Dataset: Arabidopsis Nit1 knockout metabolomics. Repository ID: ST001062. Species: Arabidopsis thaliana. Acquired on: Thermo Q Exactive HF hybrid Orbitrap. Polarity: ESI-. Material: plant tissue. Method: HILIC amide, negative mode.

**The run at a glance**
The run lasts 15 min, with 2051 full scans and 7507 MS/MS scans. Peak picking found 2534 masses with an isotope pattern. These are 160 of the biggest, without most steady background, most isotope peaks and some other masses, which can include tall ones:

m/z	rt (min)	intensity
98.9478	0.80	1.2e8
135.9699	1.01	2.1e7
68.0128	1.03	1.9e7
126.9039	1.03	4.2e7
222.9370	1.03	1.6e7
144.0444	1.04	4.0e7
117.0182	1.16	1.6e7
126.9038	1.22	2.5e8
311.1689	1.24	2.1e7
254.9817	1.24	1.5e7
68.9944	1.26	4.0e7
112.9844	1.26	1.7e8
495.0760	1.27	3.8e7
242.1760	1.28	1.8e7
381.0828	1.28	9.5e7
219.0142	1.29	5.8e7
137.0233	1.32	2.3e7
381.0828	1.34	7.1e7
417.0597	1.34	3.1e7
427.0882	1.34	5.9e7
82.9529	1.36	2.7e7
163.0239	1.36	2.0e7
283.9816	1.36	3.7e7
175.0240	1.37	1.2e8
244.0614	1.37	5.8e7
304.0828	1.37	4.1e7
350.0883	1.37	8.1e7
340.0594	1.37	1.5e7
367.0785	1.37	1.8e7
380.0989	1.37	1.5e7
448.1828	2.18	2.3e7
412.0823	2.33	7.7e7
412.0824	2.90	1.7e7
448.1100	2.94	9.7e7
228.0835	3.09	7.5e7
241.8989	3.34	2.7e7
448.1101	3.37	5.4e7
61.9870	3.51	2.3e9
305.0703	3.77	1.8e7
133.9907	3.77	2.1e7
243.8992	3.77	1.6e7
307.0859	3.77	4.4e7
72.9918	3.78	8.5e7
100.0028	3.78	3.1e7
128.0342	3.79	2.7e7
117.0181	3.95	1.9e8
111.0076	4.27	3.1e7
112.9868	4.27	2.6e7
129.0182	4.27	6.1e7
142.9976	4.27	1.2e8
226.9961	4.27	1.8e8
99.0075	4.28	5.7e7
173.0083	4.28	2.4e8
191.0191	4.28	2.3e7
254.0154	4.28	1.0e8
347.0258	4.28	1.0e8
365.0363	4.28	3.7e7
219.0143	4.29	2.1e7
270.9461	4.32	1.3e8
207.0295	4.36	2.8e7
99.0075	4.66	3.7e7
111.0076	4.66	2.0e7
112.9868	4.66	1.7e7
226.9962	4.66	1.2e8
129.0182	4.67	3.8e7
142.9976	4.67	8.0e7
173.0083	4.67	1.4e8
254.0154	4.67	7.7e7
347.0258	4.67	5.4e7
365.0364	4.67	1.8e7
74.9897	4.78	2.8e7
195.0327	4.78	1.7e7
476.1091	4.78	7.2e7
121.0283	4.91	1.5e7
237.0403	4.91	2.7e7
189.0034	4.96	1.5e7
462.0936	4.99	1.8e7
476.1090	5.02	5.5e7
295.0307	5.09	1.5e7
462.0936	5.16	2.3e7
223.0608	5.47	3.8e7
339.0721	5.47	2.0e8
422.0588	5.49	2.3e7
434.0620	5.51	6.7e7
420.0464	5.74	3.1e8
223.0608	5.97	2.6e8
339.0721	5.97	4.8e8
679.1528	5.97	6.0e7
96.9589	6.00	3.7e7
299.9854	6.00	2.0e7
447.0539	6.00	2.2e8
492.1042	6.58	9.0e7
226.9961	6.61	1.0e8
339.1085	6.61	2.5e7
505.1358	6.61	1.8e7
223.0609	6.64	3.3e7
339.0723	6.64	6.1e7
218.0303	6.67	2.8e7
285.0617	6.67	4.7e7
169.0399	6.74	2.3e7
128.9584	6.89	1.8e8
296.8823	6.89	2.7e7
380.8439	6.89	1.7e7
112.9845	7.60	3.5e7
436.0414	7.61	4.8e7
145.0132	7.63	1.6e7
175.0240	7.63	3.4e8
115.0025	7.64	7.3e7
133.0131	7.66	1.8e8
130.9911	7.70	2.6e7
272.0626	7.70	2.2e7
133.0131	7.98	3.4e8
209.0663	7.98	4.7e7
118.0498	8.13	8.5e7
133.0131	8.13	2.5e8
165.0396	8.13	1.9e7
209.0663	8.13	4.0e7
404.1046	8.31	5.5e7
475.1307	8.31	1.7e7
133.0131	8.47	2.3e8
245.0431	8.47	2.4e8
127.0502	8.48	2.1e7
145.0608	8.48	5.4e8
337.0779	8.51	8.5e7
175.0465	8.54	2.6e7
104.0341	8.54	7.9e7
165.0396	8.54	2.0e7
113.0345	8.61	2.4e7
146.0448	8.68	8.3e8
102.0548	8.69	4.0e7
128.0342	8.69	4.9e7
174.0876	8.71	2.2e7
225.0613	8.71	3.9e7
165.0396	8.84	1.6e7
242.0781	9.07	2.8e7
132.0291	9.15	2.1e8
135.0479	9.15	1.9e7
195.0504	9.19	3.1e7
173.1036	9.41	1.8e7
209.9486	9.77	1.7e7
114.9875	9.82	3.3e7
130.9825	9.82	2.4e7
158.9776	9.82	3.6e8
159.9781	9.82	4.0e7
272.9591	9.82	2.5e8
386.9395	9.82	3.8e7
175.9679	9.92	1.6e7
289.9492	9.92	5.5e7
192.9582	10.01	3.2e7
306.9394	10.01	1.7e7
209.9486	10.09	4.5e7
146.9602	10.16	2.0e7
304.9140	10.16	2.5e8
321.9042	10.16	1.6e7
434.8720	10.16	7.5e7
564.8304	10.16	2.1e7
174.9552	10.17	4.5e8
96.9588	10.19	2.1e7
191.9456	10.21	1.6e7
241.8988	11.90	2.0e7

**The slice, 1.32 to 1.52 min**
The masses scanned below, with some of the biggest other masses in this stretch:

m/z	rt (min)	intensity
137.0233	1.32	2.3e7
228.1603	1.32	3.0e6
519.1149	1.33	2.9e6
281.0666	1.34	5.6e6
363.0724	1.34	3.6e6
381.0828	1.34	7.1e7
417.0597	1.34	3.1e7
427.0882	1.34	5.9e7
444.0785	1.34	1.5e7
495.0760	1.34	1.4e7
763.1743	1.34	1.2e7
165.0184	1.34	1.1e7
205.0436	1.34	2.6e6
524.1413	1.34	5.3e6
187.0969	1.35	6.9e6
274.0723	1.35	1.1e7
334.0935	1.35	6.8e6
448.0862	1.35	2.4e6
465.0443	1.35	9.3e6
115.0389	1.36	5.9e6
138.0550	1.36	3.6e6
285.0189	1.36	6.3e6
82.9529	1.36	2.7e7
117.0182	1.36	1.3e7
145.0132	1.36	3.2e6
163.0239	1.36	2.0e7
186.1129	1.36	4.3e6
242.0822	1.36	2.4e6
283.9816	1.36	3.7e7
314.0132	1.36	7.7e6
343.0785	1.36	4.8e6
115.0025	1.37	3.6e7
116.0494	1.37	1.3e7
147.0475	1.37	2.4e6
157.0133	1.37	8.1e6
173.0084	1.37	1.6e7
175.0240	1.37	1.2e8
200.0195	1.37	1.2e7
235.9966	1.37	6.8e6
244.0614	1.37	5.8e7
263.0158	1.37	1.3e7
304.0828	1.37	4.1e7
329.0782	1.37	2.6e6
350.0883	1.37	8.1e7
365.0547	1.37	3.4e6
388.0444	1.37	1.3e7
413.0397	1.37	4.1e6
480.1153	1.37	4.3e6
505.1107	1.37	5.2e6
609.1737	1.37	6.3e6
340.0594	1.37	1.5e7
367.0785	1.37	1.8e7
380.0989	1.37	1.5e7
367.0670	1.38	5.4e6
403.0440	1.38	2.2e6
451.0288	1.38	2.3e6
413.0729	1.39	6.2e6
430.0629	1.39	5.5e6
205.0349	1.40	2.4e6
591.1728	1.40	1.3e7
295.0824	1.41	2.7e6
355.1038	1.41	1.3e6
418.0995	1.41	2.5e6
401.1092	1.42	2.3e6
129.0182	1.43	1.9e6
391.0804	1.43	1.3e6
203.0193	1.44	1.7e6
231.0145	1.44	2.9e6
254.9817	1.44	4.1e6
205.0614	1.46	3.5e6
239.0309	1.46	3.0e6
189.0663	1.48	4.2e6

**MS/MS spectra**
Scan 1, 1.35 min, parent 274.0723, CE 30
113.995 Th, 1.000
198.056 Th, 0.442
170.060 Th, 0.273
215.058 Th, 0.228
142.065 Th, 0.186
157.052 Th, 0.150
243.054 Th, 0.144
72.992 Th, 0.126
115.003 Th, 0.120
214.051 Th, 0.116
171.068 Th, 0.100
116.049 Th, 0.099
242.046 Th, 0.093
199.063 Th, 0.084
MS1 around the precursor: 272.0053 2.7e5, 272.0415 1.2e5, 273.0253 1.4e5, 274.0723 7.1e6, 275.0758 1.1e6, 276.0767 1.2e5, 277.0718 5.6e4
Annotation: Composition C14H12NO5-; not identified further.
Assigned peaks:
- 72.992 C2HO3-
- 113.995 C4H2O4-•
- 115.003 C4H3O4-
- 116.049 C8H6N-
- 142.065 C10H8N-
- 157.052 C10H7NO-•
- 170.060 C11H8NO-
- 198.056 C12H8NO2-
- 214.051 C12H8NO3-
- 215.058 C12H9NO3-•

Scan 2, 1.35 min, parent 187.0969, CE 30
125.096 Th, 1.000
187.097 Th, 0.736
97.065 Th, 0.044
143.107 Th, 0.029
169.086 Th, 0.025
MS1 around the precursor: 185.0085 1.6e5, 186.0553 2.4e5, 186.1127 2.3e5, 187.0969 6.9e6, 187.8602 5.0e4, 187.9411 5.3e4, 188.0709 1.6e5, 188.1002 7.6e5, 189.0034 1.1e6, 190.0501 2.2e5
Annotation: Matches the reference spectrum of Azelaic acid. Formula C9H16O4, ion [M-H]-, structure O=C(O)CCCCCCCC(=O)O. In shorthand, FA 9:1;O2. Belongs to Lipids and lipid-like molecules / Fatty Acyls.
Assigned peaks:
- 97.065 C6H9O-
- 125.096 C8H13O-
- 143.107 C8H15O2-
- 169.086 C9H13O3-
- 187.097 C9H15O4- (precursor)

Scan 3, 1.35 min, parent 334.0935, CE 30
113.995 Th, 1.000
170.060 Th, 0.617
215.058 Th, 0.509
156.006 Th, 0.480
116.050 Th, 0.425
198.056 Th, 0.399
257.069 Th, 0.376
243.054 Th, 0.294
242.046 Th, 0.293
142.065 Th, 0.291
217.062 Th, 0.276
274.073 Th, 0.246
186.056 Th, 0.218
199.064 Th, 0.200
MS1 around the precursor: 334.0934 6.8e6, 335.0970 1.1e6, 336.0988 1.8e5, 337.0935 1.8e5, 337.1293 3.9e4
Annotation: Tentative composition C16H16NO7-.
Assigned peaks:
- 113.995 C4H2O4-•
- 116.050 C8H6N-
- 142.065 C10H8N-
- 156.006 C6H4O5-•
- 170.060 C11H8NO-
- 186.056 C11H8NO2-
- 198.056 C12H8NO2-
- 215.058 C12H9NO3-•

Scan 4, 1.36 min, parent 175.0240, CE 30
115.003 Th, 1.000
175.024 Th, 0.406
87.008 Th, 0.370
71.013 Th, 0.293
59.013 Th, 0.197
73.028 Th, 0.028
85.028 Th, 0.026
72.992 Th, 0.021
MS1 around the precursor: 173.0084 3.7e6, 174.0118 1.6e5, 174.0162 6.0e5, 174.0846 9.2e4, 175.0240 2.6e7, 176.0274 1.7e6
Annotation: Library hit: Ascorbic acid; C6H8O6; [M-H]-; O=C1OC(C(O)CO)C(O)=C1O. The isomer OCC(O)c1oc(O)c(O)c1O fits about as well. Compound class: Dihydrofurans.
Assigned peaks:
- 59.013 C2H3O2-
- 71.013 C3H3O2-
- 72.992 C2HO3-
- 73.028 C3H5O2-
- 85.028 C4H5O2-
- 87.008 C3H3O3-
- 115.003 C4H3O4-
- 175.024 C6H7O6- (precursor)

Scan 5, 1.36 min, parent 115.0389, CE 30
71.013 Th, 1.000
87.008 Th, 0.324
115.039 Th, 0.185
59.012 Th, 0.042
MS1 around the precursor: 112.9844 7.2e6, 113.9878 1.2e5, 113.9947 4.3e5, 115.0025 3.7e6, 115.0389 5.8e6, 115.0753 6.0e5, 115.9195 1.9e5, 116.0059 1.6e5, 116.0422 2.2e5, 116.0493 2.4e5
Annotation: Likely formula C5H8O3 ([M-H]-, ion C5H7O3-).
Assigned peaks:
- 59.012 C2H3O2-
- 71.013 C3H3O2-
- 87.008 C3H3O3-
- 115.039 C5H7O3- (precursor)

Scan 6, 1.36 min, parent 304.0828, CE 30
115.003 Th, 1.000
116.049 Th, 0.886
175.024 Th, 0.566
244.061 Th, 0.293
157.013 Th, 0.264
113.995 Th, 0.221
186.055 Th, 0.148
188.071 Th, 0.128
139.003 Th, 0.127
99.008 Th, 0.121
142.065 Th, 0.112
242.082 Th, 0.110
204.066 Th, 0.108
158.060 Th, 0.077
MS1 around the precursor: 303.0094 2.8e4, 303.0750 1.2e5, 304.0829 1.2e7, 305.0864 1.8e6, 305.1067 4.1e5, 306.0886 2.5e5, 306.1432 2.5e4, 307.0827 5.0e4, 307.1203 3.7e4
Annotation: Composition C15H14NO6-; not identified further. Likely class: Indoles and derivatives.
Assigned peaks:
- 99.008 C4H3O3-
- 113.995 C4H2O4-•
- 115.003 C4H3O4-
- 116.049 C8H6N-
- 142.065 C10H8N-
- 157.013 C6H5O5-
- 158.060 C10H8NO-
- 175.024 C6H7O6-
- 186.055 C11H8NO2-
- 188.071 C11H10NO2-
- 204.066 C11H10NO3-

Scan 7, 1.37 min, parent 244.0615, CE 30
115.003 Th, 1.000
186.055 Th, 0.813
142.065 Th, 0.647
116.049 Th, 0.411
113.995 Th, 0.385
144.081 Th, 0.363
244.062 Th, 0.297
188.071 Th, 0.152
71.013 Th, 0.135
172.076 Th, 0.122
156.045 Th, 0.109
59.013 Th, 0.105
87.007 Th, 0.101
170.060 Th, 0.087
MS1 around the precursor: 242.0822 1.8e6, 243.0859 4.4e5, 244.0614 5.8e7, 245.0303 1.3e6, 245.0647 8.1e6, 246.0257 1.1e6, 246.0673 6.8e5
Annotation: Composition C13H10NO4-; not identified further. Likely class: Indoles and derivatives.
Assigned peaks:
- 59.013 C2H3O2-
- 71.013 C3H3O2-
- 87.007 C3H3O3-
- 113.995 C4H2O4-•
- 115.003 C4H3O4-
- 116.049 C8H6N-
- 142.065 C10H8N-
- 144.081 C10H10N-
- 156.045 C10H6NO-
- 170.060 C11H8NO-
- 172.076 C11H10NO-
- 186.055 C11H8NO2-
- 188.071 C11H10NO2-
- 244.062 C13H10NO4- (precursor)

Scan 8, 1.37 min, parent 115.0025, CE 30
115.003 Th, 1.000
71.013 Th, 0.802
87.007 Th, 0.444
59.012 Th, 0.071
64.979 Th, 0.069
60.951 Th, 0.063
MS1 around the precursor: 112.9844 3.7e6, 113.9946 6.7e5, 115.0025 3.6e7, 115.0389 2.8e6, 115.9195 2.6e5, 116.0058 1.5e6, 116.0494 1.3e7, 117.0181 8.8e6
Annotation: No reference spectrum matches. No confident formula. Mass differences fit CO to 87.007, CO2 to 71.013. Low-mass fragments fit 87.007 C3H3O3-, 71.013 C3H3O2-, 59.012 C2H3O2-.

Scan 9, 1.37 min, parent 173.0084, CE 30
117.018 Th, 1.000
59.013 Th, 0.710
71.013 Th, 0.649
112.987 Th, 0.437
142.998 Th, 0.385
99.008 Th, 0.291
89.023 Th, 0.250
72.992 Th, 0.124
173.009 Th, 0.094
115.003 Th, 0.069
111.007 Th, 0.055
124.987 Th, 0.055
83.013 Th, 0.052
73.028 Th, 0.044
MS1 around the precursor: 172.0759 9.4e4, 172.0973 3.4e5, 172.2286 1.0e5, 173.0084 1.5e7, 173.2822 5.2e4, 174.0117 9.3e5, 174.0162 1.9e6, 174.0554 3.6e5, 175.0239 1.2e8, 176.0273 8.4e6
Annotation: Composition C6H5O6-; not identified further.
Assigned peaks:
- 59.013 C2H3O2-
- 71.013 C3H3O2-
- 72.992 C2HO3-
- 73.028 C3H5O2-
- 83.013 C4H3O2-
- 89.023 C3H5O3-
- 99.008 C4H3O3-
- 111.007 C5H3O3-
- 112.987 C4HO4-
- 115.003 C4H3O4-
- 117.018 C4H5O4-
- 142.998 C5H3O5-
- 173.009 C6H5O6- (precursor)

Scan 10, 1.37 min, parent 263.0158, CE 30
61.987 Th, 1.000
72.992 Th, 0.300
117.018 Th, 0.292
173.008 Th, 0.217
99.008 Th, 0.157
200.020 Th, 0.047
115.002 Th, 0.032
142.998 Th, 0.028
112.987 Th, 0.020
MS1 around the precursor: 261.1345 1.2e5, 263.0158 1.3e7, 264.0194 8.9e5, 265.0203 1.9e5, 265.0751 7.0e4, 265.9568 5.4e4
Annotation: Tentative composition C7H7N2O9-.
Assigned peaks:
- 72.992 C2HO3-
- 99.008 C4H3O3-
- 117.018 C4H5O4-
- 173.008 C6H5O6-

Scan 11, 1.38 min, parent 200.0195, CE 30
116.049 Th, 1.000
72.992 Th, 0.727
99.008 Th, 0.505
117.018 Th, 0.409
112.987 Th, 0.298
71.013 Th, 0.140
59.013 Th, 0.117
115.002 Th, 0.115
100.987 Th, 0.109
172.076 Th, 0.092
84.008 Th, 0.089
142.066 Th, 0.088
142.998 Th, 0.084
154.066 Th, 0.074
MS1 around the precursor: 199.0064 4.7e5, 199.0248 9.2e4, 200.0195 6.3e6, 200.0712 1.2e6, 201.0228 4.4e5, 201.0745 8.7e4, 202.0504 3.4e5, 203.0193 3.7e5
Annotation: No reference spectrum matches. No confident formula. Low-mass fragments fit 142.998 C5H3O5-, 115.002 C4H3O4-, 99.008 C4H3O3-, 84.008 C3H2NO2-, 72.992 C2HO3-, 71.013 C3H3O2-, 59.013 C2H3O2-.

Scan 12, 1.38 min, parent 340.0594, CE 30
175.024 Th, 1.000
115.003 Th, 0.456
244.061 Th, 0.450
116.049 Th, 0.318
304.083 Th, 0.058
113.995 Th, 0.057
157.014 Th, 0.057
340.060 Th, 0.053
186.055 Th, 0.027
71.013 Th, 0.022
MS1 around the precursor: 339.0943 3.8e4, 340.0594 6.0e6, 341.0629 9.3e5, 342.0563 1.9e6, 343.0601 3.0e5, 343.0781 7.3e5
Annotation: Elutes with scan 6, and together they fit one molecule, C15H15NO6, as [M-H]- there and [M+Cl]- here. So this ion is probably C15H15ClNO6-.
Ranked candidates for C15H15NO6 [M+Cl]-:
- O=C1OC2C(O)COC2(O)C1(O)Cc1c[nH]c2ccccc12 (0.13)
- O=C1OC2C(O)COC2(OCc2c[nH]c3ccccc23)C1O (0.08)
- O=C1OC(C(O)CO)C(=O)C1(O)Cc1c[nH]c2ccccc12 (in silico) (0.04)
- O=C1OC(C(O)CO)C(O)=C1OCc1c[nH]c2ccccc12 (in silico) (0.03)
- other (0.72)
Assigned peaks:
- 113.995 CH5ClNO3-
- 115.003 C4H3O4-
- 116.049 C8H6N-
- 157.014 C6H5O5-
- 175.024 C6H7O6-
- 340.060 C15H15ClNO6- (precursor)

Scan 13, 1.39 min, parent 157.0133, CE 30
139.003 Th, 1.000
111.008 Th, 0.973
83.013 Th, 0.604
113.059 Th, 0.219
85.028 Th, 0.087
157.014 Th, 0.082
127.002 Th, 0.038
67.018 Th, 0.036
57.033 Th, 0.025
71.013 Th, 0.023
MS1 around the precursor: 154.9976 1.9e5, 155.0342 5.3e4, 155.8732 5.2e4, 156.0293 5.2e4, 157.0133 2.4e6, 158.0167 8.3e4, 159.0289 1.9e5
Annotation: Elutes with scan 6, which has this ion among its fragments, so it may be a piece formed before the scan. Going by this scan only: Composition C6H5O5-; not identified further.
Assigned peaks:
- 83.013 C4H3O2-
- 85.028 C4H5O2-
- 111.008 C5H3O3-
- 157.014 C6H5O5- (precursor)

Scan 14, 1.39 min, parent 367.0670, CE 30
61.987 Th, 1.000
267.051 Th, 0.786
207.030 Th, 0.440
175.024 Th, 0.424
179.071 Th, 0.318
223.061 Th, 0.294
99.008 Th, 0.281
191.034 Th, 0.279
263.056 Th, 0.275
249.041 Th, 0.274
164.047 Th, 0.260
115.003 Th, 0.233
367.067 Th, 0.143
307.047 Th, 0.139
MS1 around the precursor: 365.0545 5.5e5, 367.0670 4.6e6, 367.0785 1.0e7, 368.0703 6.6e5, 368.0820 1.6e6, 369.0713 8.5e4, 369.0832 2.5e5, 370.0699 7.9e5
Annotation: Tentative composition C16H15O10-. The spectrum may be mixed.

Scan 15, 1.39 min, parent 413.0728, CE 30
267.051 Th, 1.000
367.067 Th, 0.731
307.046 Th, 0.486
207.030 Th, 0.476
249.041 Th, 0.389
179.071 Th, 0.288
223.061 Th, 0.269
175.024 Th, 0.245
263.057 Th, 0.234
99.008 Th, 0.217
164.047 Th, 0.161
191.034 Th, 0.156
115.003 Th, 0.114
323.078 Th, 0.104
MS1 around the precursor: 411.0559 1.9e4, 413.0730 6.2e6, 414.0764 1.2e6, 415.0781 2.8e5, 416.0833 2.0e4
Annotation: Appears at about the same time as scan 14, and the two masses fit one molecule, C16H16O10, as [M-H]- there and [M+HCOO]- here. That would make the ion C17H17O12-.

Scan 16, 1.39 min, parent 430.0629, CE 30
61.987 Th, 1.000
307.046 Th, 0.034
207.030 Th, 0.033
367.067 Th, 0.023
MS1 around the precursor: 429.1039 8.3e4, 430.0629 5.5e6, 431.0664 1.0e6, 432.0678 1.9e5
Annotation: Appears at about the same time as scan 14, and the two masses fit one molecule, C16H16O10, as [M-H]- there and [M+NO3]- here. Going by this scan only: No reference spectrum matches. Tentative formulas, best first: C13H20NO13S-, score 0.40.

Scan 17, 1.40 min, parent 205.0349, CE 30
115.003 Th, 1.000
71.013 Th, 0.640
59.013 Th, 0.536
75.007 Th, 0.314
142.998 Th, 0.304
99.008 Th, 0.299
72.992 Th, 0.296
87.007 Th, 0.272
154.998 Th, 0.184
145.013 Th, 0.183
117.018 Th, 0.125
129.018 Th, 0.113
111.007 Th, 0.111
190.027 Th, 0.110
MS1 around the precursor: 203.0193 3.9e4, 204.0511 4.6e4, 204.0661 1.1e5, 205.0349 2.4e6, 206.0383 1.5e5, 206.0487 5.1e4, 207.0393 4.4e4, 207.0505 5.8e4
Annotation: Composition C7H9O7-; not identified further.
Assigned peaks:
- 59.013 C2H3O2-
- 71.013 C3H3O2-
- 72.992 C2HO3-
- 75.007 C2H3O3-
- 87.007 C3H3O3-
- 99.008 C4H3O3-
- 111.007 C5H3O3-
- 115.003 C4H3O4-
- 117.018 C4H5O4-
- 129.018 C5H5O4-
- 142.998 C5H3O5-
- 145.013 C5H5O5-

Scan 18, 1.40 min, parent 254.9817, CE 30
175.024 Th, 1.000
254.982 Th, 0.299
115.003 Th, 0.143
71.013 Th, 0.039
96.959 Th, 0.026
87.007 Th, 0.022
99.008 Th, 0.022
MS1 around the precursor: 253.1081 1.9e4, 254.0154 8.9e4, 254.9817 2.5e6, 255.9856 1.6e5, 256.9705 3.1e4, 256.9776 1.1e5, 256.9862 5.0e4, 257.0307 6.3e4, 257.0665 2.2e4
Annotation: Likely formula C6H8O9S ([M-H]-, ion C6H7O9S-).
Ranked candidates for C6H8O9S [M-H]-:
- ascorbic acid 2-sulfate, O=C1OC(C(O)CO)C(O)=C1OS(=O)(=O)O (0.26)
- Ascorbic acid 3-sulfate, O=C1OC(C(O)CO)C(OS(=O)(=O)O)=C1O (0.08)
- other (0.66)
Assigned peaks:
- 115.003 C4H3O4-
- 175.024 C6H7O6-
- 254.982 C6H7O9S- (precursor)

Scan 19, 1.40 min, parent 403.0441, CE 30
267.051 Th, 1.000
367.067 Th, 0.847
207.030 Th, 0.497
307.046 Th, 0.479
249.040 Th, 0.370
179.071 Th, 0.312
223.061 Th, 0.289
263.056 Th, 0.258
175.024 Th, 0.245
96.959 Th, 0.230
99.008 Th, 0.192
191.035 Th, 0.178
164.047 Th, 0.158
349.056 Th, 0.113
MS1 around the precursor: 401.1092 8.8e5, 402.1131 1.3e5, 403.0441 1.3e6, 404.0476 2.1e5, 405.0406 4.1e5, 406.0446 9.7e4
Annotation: Appears at about the same time as scan 14, and the two masses fit one molecule, C16H16O10, as [M-H]- there and [M+Cl]- here. That would make the ion C16H16ClO10-.

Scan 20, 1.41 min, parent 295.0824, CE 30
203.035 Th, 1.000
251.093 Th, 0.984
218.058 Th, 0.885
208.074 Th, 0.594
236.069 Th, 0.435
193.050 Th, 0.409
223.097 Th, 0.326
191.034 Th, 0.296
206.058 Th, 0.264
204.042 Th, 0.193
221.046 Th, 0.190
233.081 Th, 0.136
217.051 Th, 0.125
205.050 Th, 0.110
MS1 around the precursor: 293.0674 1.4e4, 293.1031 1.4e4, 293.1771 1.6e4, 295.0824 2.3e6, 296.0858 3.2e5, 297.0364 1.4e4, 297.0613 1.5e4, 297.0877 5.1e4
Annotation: Composition C14H15O7-; not identified further.

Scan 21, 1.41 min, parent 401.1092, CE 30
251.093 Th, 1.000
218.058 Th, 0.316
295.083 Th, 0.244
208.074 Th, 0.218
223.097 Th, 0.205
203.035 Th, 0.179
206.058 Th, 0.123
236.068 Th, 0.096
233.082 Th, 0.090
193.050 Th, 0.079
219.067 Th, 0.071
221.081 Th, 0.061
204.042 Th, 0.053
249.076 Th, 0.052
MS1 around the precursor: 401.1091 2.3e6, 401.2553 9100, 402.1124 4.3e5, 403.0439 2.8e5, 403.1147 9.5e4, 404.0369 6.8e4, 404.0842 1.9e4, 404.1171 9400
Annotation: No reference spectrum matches. Tentative formulas, best first: C18H17N4O7-, score 0.11.

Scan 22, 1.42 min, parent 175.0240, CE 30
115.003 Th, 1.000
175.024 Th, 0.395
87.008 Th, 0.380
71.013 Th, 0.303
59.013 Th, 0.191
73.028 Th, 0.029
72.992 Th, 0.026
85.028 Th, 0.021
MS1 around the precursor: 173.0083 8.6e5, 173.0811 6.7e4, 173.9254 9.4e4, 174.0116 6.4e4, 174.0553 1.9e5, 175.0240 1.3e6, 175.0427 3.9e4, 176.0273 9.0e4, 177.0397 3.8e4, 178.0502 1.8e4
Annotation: Neutral formula C6H8O6 ([M-H]-); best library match Ascorbic acid, SMILES O=C1OC(C(O)CO)C(O)=C1O. Ambiguous: OCC(O)c1oc(O)c(O)c1O fits too. (Dihydrofurans).
Assigned peaks:
- 59.013 C2H3O2-
- 71.013 C3H3O2-
- 72.992 C2HO3-
- 73.028 C3H5O2-
- 85.028 C4H5O2-
- 87.008 C3H3O3-
- 115.003 C4H3O4-
- 175.024 C6H7O6- (precursor)

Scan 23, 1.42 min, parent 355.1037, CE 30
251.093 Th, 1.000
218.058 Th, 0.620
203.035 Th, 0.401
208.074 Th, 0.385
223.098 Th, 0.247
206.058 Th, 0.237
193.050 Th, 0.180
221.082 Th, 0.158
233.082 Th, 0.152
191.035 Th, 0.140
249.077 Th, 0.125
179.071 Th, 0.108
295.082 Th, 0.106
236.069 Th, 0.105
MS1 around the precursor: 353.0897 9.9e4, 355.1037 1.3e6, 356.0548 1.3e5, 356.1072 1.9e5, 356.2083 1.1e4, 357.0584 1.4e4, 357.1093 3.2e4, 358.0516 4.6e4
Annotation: Tentative composition C16H19O9-. Another ion of the same compound would help confirm this.

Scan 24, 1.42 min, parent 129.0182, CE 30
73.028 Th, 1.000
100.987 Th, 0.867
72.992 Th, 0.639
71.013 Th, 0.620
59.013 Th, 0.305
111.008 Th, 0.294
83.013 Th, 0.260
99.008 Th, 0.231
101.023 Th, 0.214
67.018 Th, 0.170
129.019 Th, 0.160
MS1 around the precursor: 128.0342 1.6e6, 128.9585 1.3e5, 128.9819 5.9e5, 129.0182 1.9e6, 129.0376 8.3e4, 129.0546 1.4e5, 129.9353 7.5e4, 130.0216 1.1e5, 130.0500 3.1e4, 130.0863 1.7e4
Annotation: Composition C5H5O4-; not identified further.
Assigned peaks:
- 59.013 C2H3O2-
- 67.018 C4H3O-
- 71.013 C3H3O2-
- 72.992 C2HO3-
- 73.028 C3H5O2-
- 83.013 C4H3O2-
- 99.008 C4H3O3-
- 100.987 C3HO4-
- 101.023 C4H5O3-
- 111.008 C5H3O3-
- 129.019 C5H5O4- (precursor)

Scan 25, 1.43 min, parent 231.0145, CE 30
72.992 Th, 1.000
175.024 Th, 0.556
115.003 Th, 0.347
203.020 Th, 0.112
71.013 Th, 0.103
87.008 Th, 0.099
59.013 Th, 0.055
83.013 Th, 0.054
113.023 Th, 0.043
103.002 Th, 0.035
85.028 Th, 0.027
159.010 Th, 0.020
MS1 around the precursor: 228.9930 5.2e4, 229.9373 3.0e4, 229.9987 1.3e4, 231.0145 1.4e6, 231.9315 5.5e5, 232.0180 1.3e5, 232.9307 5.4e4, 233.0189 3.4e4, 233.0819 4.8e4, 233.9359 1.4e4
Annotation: Composition C8H7O8-; not identified further.
Assigned peaks:
- 59.013 C2H3O2-
- 71.013 C3H3O2-
- 72.992 C2HO3-
- 83.013 C4H3O2-
- 87.008 C3H3O3-
- 113.023 C5H5O3-
- 115.003 C4H3O4-
- 175.024 C6H7O6-

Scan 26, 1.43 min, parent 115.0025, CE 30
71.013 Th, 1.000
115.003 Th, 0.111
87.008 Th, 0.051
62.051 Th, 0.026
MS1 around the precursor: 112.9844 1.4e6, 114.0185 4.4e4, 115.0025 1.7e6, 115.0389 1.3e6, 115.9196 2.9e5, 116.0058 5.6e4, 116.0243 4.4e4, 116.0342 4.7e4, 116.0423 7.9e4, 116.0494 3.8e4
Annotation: Composition C4H3O4-; not identified further.
Assigned peaks:
- 71.013 C3H3O2-
- 87.008 C3H3O3-
- 115.003 C4H3O4- (precursor)

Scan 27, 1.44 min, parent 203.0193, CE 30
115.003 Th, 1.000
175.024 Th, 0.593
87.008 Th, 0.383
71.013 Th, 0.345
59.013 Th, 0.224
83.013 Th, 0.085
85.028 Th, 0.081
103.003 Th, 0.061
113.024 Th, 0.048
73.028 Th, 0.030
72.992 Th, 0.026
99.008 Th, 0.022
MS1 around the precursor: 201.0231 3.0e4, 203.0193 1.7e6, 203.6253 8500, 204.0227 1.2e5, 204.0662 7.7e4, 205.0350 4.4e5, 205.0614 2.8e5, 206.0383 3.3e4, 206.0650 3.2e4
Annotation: Composition C7H7O7-; not identified further.
Assigned peaks:
- 59.013 C2H3O2-
- 71.013 C3H3O2-
- 83.013 C4H3O2-
- 85.028 C4H5O2-
- 87.008 C3H3O3-
- 103.003 C3H3O4-
- 113.024 C5H5O3-
- 115.003 C4H3O4-
- 175.024 C6H7O6-

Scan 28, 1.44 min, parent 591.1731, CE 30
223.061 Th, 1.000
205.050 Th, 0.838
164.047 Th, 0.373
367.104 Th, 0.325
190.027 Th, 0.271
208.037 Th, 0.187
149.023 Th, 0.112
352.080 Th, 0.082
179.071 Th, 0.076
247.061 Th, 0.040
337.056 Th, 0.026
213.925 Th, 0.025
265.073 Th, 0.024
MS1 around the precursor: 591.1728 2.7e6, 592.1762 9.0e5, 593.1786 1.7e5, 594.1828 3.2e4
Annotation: Composition C28H31O14-; not identified further. Likely class: Cinnamic acids and derivatives.
Assigned peaks:
- 149.023 C8H5O3-
- 164.047 C9H8O3-•
- 179.071 C10H11O3-
- 190.027 C10H6O4-•
- 205.050 C11H9O4-
- 208.037 C10H8O5-•
- 223.061 C11H11O5-

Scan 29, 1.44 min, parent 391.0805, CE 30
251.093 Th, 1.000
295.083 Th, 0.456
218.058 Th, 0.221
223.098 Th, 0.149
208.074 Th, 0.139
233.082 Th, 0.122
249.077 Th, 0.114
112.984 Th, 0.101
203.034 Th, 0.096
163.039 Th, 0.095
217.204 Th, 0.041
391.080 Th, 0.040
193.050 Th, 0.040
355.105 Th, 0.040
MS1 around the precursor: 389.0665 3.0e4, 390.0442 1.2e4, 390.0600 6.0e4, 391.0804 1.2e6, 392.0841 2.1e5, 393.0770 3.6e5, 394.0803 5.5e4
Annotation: Elutes with scan 23, and together they fit one molecule, C16H20O9, as [M-H]- there and [M+Cl]- here. From this scan alone: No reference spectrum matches. Tentative formulas, best first: C18H19N2O4S2-, score 0.11; C14H19N2O9S-, score 0.10.

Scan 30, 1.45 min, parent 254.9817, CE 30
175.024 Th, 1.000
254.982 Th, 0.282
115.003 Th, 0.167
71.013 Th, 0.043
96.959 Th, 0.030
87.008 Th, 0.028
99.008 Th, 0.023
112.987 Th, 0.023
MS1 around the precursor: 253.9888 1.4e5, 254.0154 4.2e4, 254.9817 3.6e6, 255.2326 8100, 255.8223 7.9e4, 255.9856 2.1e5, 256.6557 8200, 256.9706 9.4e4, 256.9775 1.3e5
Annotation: Likely formula C6H8O9S ([M-H]-, ion C6H7O9S-).
Ranked candidates for C6H8O9S [M-H]-:
- ascorbic acid 2-sulfate, O=C1OC(C(O)CO)C(O)=C1OS(=O)(=O)O (0.26)
- Ascorbic acid 3-sulfate, O=C1OC(C(O)CO)C(OS(=O)(=O)O)=C1O (0.08)
- other (0.66)
Assigned peaks:
- 71.013 C3H3O2-
- 115.003 C4H3O4-
- 175.024 C6H7O6-
- 254.982 C6H7O9S- (precursor)

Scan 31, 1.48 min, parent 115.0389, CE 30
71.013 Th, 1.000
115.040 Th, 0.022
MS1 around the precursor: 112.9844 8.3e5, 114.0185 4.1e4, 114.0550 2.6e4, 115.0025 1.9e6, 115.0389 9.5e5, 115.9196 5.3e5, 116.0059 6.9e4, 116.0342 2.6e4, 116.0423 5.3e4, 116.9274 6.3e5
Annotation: Likely formula C5H8O3 ([M-H]-, ion C5H7O3-). The spectrum may be mixed.
Assigned peaks:
- 71.013 C3H3O2-
- 115.040 C5H7O3- (precursor)

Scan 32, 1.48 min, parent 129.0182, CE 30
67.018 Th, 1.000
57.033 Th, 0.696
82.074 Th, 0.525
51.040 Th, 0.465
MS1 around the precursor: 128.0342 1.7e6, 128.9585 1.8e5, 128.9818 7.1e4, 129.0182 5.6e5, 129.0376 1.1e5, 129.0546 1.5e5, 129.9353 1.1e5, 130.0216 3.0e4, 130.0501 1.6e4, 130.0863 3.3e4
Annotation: Composition C5H5O4-; not identified further. This scan alone may not settle the call.
Assigned peaks:
- 57.033 C3H5O-
- 67.018 C4H3O-

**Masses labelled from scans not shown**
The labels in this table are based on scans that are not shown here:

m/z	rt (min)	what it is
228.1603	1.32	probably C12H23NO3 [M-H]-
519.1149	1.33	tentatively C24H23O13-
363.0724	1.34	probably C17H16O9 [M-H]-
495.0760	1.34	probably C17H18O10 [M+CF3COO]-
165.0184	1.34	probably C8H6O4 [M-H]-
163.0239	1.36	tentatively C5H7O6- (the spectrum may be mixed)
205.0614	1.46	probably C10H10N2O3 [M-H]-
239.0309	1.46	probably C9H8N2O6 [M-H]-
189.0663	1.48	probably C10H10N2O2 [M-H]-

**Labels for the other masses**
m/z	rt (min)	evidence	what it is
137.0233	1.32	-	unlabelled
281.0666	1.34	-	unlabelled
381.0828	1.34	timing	probably [M-H]- of the molecule that gives 495.0760 (C17H18O10)
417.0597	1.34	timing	probably [M+Cl]- of the molecule that gives 495.0760 (C17H18O10)
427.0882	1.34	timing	probably [M+HCOO]- of the molecule that gives 495.0760 (C17H18O10)
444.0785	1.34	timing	probably [M+NO3]- of the molecule that gives 495.0760 (C17H18O10)
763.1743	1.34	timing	probably [2M-H]- of the molecule that gives 495.0760 (C17H18O10)
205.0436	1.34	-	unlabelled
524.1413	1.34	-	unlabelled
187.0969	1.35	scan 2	putatively Azelaic acid, C9H16O4 [M-H]-
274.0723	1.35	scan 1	C14H12NO5-
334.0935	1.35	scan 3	tentatively C16H16NO7-, which with 380.0989 and 448.0862 fits [M-H]- of C16H17NO7
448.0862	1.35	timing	probably [M+CF3COO]- of the molecule that gives 334.0935 (tentatively C16H17NO7)
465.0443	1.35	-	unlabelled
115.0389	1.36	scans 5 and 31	probably C5H8O3 [M-H]-
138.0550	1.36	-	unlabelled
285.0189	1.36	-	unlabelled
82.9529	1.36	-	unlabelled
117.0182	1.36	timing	probably an in-source fragment of the molecule that gives 263.0158 (tentatively C7H7N2O9-)
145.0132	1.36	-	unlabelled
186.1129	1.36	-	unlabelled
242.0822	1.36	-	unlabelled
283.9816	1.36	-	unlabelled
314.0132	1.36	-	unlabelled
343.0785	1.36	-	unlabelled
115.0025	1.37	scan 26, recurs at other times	C4H3O4- (perhaps background, or a peak's tail)
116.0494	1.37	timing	probably an in-source fragment of the molecule that gives 340.0594 (C15H15NO6)
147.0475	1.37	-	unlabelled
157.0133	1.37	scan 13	C6H5O5-
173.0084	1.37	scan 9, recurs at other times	C6H5O6- (perhaps background, or a peak's tail)
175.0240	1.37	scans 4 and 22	putatively Ascorbic acid or an isomer, C6H8O6 [M-H]-
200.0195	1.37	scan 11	unlabelled
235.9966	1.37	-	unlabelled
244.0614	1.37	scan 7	C13H10NO4-
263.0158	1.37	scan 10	tentatively C7H7N2O9-
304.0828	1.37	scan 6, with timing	probably [M-H]- of the molecule that gives 340.0594 (C15H15NO6)
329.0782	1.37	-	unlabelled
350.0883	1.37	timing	probably [M+HCOO]- of the molecule that gives 340.0594 (C15H15NO6)
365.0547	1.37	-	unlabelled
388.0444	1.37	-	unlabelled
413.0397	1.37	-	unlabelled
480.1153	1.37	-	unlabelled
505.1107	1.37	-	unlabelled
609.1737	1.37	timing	probably [2M-H]- of the molecule that gives 340.0594 (C15H15NO6)
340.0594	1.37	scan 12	probably C15H15NO6 [M+Cl]-
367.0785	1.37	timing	probably [M+NO3]- of the molecule that gives 340.0594 (C15H15NO6)
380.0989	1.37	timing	probably [M+HCOO]- of the molecule that gives 334.0935 (tentatively C16H17NO7)
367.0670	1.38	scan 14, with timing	probably [M-H]- of the molecule that gives 413.0729 (tentatively C16H16O10)
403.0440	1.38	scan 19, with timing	probably [M+Cl]- of the molecule that gives 413.0729 (tentatively C16H16O10)
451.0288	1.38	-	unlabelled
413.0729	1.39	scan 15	tentatively C17H17O12-, which with 367.0670, 403.0440 and 430.0629 fits [M+HCOO]- of C16H16O10
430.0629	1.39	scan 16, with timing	probably [M+NO3]- of the molecule that gives 413.0729 (tentatively C16H16O10)
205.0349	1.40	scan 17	C7H9O7-
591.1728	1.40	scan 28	C28H31O14-
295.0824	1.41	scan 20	probably C14H15O7-
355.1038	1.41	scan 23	tentatively C16H19O9-, which with 401.1092, 391.0804 and 418.0995 fits [M-H]- of C16H20O9
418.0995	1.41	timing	probably [M+NO3]- of the molecule that gives 355.1038 (tentatively C16H20O9)
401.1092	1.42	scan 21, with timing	probably [M+HCOO]- of the molecule that gives 355.1038 (tentatively C16H20O9)
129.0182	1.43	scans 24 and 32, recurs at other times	C5H5O4- (perhaps background, or a peak's tail)
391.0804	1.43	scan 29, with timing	probably [M+Cl]- of the molecule that gives 355.1038 (tentatively C16H20O9)
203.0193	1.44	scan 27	C7H7O7-
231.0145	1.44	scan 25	C8H7O8-
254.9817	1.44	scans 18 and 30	probably C6H8O9S [M-H]-

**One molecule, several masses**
- At 1.34 min, 6 masses probably come from one molecule, C17H18O10: 495.0760 [M+CF3COO]-, 381.0828 [M-H]-, 427.0882 [M+HCOO]-, 417.0597 [M+Cl]-, 444.0785 [M+NO3]- and 763.1743 [2M-H]-.
- At 1.35 min, 3 masses probably come from one molecule, C16H17NO7: 334.0935 [M-H]-, 380.0989 [M+HCOO]- and 448.0862 [M+CF3COO]-.
- At 1.37 min, 6 masses probably come from one molecule, C15H15NO6: 340.0594 [M+Cl]-, 304.0828 [M-H]-, 350.0883 [M+HCOO]-, 367.0785 [M+NO3]-, 609.1737 [2M-H]- and 116.0494 fragment.
- At 1.39 min, 4 masses probably come from one molecule, C16H16O10: 413.0729 [M+HCOO]-, 367.0670 [M-H]-, 403.0440 [M+Cl]- and 430.0629 [M+NO3]-.
- At 1.41 min, 4 masses probably come from one molecule, C16H20O9: 355.1038 [M-H]-, 401.1092 [M+HCOO]-, 391.0804 [M+Cl]- and 418.0995 [M+NO3]-.